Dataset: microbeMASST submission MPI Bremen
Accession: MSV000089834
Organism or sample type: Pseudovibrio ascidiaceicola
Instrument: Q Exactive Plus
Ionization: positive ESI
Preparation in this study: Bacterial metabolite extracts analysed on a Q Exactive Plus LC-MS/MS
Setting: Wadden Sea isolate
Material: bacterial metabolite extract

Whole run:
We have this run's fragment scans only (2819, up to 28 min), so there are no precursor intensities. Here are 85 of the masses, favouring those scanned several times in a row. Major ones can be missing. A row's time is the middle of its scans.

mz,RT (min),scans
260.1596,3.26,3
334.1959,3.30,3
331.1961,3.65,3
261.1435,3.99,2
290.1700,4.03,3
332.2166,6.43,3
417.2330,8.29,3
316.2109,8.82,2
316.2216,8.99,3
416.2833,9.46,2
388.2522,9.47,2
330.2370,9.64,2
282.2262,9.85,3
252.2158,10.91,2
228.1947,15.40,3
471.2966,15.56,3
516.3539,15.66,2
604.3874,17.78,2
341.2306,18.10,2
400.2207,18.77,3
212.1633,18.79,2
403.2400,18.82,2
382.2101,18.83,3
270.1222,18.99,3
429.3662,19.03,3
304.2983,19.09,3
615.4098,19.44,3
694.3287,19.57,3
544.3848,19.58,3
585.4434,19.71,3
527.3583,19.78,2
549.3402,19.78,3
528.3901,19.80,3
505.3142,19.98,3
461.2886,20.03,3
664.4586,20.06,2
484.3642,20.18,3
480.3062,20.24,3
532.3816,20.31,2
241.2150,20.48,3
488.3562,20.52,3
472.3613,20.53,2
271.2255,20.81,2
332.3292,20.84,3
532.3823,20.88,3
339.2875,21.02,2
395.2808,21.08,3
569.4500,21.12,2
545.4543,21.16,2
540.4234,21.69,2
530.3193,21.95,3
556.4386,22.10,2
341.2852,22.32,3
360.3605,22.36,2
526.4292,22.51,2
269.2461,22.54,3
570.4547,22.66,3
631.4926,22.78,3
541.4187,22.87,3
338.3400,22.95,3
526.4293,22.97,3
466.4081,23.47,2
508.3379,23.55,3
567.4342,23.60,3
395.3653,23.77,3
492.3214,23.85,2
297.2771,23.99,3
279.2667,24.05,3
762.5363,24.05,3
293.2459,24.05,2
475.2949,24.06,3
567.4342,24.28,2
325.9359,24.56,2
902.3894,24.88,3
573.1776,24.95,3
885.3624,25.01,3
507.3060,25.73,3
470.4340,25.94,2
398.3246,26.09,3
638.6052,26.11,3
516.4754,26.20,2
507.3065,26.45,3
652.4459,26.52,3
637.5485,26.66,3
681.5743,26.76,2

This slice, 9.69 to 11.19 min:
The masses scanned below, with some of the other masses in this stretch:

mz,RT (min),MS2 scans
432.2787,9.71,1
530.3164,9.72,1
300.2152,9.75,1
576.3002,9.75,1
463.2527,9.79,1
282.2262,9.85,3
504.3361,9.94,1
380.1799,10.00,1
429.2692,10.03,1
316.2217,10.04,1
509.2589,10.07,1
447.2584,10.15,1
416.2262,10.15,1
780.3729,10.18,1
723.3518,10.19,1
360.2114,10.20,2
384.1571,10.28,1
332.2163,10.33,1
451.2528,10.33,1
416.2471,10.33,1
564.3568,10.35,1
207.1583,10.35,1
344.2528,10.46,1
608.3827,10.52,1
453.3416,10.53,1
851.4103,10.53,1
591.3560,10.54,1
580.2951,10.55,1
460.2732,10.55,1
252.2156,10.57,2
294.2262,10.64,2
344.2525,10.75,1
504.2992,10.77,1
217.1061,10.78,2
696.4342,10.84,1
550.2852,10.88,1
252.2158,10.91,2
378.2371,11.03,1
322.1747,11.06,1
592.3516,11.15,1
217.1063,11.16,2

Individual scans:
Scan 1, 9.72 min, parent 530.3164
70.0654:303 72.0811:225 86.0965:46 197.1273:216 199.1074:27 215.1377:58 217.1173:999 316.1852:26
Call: The ion is C24H44N5O8+.
Peaks:
70.0654: C4H8N+
72.0811: C4H10N+
86.0965: C5H12N+
197.1273: C10H17N2O2+
215.1377: C10H19N2O3+
217.1173: C9H17N2O4+

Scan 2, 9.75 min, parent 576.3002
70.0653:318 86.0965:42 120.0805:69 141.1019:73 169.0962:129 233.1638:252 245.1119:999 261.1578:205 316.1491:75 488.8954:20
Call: Ion formula probably C28H42N5O8+.
Peaks:
70.0653: C4H8N+
86.0965: C5H12N+
120.0805: C8H10N+
141.1019: C7H13N2O+
169.0962: C8H13N2O2+
233.1638: C14H21N2O+
245.1119: C10H17N2O5+
261.1578: C13H19N5O+•
316.1491: C13H22N3O6+
Structure candidates for C28H41N5O8 [M+H]+, most likely first:
CC(C)CC(NC(=O)C(Cc1ccccc1)NC(=O)C(C)N)C(=O)N1CCCC1C(=O)NC(CCC(=O)O)C(=O)O (in silico), p=0.10
CC(C)CC(NC(=O)C(N)Cc1ccccc1)C(=O)NC(C)C(=O)NC(CCC(=O)O)C(=O)N1CCCC1C(=O)O (in silico), p=0.05
something else, p=0.85

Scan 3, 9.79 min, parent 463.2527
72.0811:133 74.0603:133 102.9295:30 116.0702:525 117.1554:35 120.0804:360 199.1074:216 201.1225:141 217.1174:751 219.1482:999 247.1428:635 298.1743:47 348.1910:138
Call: C23H35N4O6+; most likely C23H34N4O6 as [M+H]+. No structure assigned. Class: Carboxylic acids and derivatives.
Peaks:
72.0811: C4H10N+
74.0603: C3H8NO+
116.0702: C5H10NO2+
120.0804: C8H10N+
199.1074: C9H15N2O3+
201.1225: C9H17N2O3+
217.1174: C9H17N2O4+
219.1482: C13H19N2O+
247.1428: C14H19N2O2+
298.1743: C14H24N3O4+
348.1910: C18H26N3O4+
Structure candidates for C23H34N4O6 [M+H]+, most likely first:
CC(C)C(NC(=O)C(N)Cc1ccccc1)C(=O)NC(C(=O)N1CCCC1C(=O)O)C(C)O (in silico), p=0.24
something else, p=0.76

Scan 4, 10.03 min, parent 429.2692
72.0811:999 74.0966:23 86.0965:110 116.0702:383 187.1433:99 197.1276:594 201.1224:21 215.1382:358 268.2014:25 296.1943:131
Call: The ion is C20H37N4O6+.
Peaks:
72.0811: C4H10N+
86.0965: C5H12N+
116.0702: C5H10NO2+
187.1433: C9H19N2O2+
197.1276: C10H17N2O2+
215.1382: C10H19N2O3+

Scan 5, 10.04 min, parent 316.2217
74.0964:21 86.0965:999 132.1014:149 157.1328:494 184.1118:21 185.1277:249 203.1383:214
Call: C15H30N3O4+; most likely C15H29N3O4 as [M+H]+. No structure assigned.
Peaks:
86.0965: C5H12N+
132.1014: C6H14NO2+
157.1328: C8H17N2O+
185.1277: C9H17N2O2+
203.1383: C9H19N2O3+
Structure candidates for C15H29N3O4 [M+H]+, most likely first:
Leu-Ala-Leu, CC(C)CC(N)C(=O)NC(C)C(=O)NC(CC(C)C)C(=O)O, p=0.13
something else, p=0.87

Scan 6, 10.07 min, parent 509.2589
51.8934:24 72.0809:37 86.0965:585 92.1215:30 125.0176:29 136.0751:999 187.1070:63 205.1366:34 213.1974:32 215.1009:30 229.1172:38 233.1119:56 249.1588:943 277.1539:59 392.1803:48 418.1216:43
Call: C24H37N4O8+; most likely C24H36N4O8 as [M+H]+. No structure assigned.
Peaks:
86.0965: C5H12N+
136.0751: C8H10NO+
187.1070: C8H15N2O3+
233.1119: C9H17N2O5+
249.1588: C14H21N2O2+
277.1539: C15H21N2O3+
392.1803: C19H26N3O6+

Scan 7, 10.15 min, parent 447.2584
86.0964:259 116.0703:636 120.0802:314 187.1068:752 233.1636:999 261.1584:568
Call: C23H35N4O5+; most likely C23H34N4O5 as [M+H]+. No structure assigned. Class: Polypeptides.
Peaks:
86.0964: C5H12N+
116.0703: C5H10NO2+
120.0802: C8H10N+
187.1068: C8H15N2O3+
233.1636: C14H21N2O+
261.1584: C15H21N2O2+
Structure candidates for C23H34N4O5 [M+H]+, most likely first:
CCC(C)C(NC(=O)C(N)Cc1ccccc1)C(=O)N1CCCC1C(=O)NC(C)C(=O)O (in silico), p=0.07
CC(C)CC(NC(=O)C(N)Cc1ccccc1)C(=O)N1CCCC1C(=O)NC(C)C(=O)O (in silico), p=0.04
something else, p=0.89

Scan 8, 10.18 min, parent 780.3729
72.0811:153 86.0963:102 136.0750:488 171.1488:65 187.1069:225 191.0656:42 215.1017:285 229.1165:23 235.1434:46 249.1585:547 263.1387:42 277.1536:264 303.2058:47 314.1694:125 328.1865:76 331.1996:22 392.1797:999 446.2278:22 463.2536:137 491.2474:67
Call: Small ions: 171.1488 C9H19N2O+, 86.0963 C5H12N+, 72.0811 C4H10N+.

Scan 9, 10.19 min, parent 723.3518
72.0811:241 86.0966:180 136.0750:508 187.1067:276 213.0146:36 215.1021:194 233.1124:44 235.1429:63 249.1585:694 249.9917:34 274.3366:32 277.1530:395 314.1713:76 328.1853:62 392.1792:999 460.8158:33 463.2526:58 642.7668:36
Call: Formula candidates: C32H55N2O16+ 0.19. Small ions: 86.0966 C5H12N+, 72.0811 C4H10N+. Possible markers: 86.0966 (leucine or isoleucine immonium).

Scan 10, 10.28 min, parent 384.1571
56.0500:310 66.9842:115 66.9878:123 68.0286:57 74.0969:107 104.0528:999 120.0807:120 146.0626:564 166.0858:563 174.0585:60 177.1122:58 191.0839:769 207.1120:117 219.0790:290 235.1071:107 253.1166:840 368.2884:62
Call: Likely Met-Ser-Phe, CSCCC(N)C(=O)NC(CO)C(=O)NC(Cc1ccccc1)C(=O)O or a close isomer (C17H25N3O5S, [M+H]+).
Peaks:
56.0500: C3H6N+
66.9842: H3O2S+
74.0969: C4H12N+
104.0528: C4H10NS+
120.0807: C8H10N+
146.0626: C6H12NOS+
166.0858: C9H12NO2+
174.0585: C7H12NO2S+
191.0839: C7H15N2O2S+
207.1120: C11H15N2O2+
235.1071: C12H15N2O3+

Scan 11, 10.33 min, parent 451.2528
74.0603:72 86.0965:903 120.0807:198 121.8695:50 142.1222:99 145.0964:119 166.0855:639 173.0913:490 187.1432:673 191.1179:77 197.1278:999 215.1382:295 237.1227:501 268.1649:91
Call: The ion is C22H35N4O6+.
Peaks:
74.0603: C3H8NO+
86.0965: C5H12N+
120.0807: C8H10N+
142.1222: C8H16NO+
145.0964: C6H13N2O2+
166.0855: C9H12NO2+
173.0913: C7H13N2O3+
187.1432: C9H19N2O2+
191.1179: C11H15N2O+
197.1278: C10H17N2O2+
215.1382: C10H19N2O3+
237.1227: C12H17N2O3+
268.1649: C13H22N3O3+

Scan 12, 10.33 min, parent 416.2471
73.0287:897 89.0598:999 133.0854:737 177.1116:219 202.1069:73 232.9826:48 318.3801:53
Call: C17H38NO10+; most likely C17H34O10 as [M+NH4]+. No structure assigned. Class: Carboxylic acids and derivatives.
Peaks:
73.0287: C3H5O2+
89.0598: C4H9O2+
133.0854: C6H13O3+
177.1116: C8H17O4+
202.1069: C9H16NO4+
Structure candidates for C17H34O10 [M+NH4]+, most likely first:
O=COCCOCCOCCOCCOCCOCCOCCOCCO (in silico), p=0.21
something else, p=0.79

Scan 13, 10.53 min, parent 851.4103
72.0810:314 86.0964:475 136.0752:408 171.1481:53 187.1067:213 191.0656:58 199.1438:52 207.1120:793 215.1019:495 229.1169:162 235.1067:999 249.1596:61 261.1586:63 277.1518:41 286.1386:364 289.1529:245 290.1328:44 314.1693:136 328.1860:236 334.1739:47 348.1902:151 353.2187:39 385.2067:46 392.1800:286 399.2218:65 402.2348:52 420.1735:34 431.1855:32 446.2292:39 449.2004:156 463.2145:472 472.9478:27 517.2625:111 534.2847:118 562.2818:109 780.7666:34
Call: Small ions: 136.0752 C8H10NO+, 86.0964 C5H12N+, 72.0810 C4H10N+. Possible markers: 136.0752 (tyrosine immonium), 86.0964 (leucine or isoleucine immonium).

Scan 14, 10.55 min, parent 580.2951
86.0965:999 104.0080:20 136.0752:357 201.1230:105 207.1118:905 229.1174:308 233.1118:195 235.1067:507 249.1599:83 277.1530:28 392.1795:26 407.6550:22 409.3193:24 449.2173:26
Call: Ion formula probably C27H42N5O9+.
Peaks:
86.0965: C5H12N+
136.0752: C8H10NO+
201.1230: C9H17N2O3+
207.1118: C11H15N2O2+
229.1174: C10H17N2O4+
235.1067: C12H15N2O3+
249.1599: C14H21N2O2+

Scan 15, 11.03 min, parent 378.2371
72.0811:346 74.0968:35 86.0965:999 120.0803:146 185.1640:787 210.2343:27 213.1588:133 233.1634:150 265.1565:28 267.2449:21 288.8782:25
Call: C20H32N3O4+; most likely C20H31N3O4 as [M+H]+. No structure assigned.
Peaks:
72.0811: C4H10N+
86.0965: C5H12N+
120.0803: C8H10N+
185.1640: C10H21N2O+
213.1588: C11H21N2O2+
233.1634: C14H21N2O+
Structure candidates for C20H31N3O4 [M+H]+, most likely first:
Ile-Val-Phe, CCC(C)C(N)C(=O)NC(C(=O)NC(Cc1ccccc1)C(=O)O)C(C)C, p=0.44
Leu-Val-Phe, CC(C)CC(N)C(=O)NC(C(=O)NC(Cc1ccccc1)C(=O)O)C(C)C, p=0.04
Val-Ile-Phe, CCC(C)C(NC(=O)C(N)C(C)C)C(=O)NC(Cc1ccccc1)C(=O)O, p=0.03
something else, p=0.49

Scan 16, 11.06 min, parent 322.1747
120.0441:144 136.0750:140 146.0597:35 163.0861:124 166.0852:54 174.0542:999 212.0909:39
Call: C16H24N3O4+; most likely C16H23N3O4 as [M+H]+. No structure assigned.
Peaks:
120.0441: C7H6NO+
136.0750: C8H10NO+
163.0861: C9H11N2O+
166.0852: C9H12NO2+
174.0542: C10H8NO2+
Structure candidates for C16H23N3O4 [M+H]+, most likely first:
CC(C)CC(NC(=O)C(N)CC(=O)c1ccccc1N)C(=O)O (in silico), p=0.10
CCC(C)C(NC(=O)C(N)CC(=O)c1ccccc1N)C(=O)O (in silico), p=0.08
something else, p=0.82

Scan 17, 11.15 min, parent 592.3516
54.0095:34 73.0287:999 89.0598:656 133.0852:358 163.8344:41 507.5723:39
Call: C25H54NO14+; most likely C25H50O14 as [M+NH4]+. No structure assigned. Class: Carboxylic acids and derivatives.
Peaks:
73.0287: C3H5O2+
89.0598: C4H9O2+
133.0852: C6H13O3+
Structure candidates for C25H50O14 [M+NH4]+, most likely first:
O=COCCOCCOCCOCCOCCOCCOCCOCCOCCOCCOCCOCCO (in silico), p=0.19
COC(=O)COCCOCCOCCOCCOCCOCCOCCOCCOCCOCCOCCO, p=0.05
O=C(O)CCOCCOCCOCCOCCOCCOCCOCCOCCOCCOCCOCCO, p=0.04
something else, p=0.72

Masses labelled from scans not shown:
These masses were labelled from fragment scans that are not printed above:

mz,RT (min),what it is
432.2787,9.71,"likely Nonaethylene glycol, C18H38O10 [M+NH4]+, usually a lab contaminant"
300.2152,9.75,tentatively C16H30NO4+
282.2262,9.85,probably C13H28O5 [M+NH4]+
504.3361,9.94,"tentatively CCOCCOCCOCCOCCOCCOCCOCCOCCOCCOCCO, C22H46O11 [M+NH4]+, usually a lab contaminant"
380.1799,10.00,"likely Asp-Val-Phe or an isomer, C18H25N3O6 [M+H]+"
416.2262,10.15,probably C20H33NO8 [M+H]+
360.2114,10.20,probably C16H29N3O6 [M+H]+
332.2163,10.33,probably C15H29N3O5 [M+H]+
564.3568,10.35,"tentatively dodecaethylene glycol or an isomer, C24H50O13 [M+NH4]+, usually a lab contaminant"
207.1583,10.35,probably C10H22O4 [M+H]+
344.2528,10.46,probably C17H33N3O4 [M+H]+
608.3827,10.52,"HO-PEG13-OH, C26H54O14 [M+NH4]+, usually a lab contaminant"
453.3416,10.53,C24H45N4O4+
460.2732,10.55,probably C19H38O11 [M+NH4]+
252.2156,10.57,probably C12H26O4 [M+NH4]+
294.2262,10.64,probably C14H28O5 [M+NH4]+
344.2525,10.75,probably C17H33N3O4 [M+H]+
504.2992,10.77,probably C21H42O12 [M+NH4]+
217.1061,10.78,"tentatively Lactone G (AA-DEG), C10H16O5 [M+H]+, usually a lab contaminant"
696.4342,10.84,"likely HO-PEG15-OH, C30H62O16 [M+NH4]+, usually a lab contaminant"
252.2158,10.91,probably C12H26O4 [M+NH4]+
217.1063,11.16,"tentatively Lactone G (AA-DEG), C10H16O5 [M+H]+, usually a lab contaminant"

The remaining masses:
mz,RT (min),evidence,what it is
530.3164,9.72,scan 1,C24H44N5O8+
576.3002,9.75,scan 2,tentatively C28H42N5O8+
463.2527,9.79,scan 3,probably C23H34N4O6 [M+H]+
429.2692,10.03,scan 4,C20H37N4O6+
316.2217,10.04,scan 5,probably C15H29N3O4 [M+H]+
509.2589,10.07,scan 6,probably C24H36N4O8 [M+H]+
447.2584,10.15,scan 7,probably C23H34N4O5 [M+H]+
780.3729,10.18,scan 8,no label
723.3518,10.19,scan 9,no label
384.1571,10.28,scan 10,"likely Met-Ser-Phe or an isomer, C17H25N3O5S [M+H]+"
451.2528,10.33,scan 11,C22H35N4O6+
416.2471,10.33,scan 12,probably C17H34O10 [M+NH4]+
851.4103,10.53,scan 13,no label
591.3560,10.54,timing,"probably [M+H]+ of the molecule that gives 608.3827 (HO-PEG13-OH), usually a lab contaminant"
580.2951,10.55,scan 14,tentatively C27H42N5O9+
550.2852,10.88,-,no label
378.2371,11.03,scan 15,probably C20H31N3O4 [M+H]+
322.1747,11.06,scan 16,probably C16H23N3O4 [M+H]+
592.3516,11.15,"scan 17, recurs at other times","probably C25H50O14 [M+NH4]+ (perhaps background, or a peak's tail)"

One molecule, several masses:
- At 10.52 min, 2 masses probably come from one molecule, HO-PEG13-OH (C26H54O14), usually a lab contaminant: 608.3827 [M+NH4]+ and 591.3560 [M+H]+.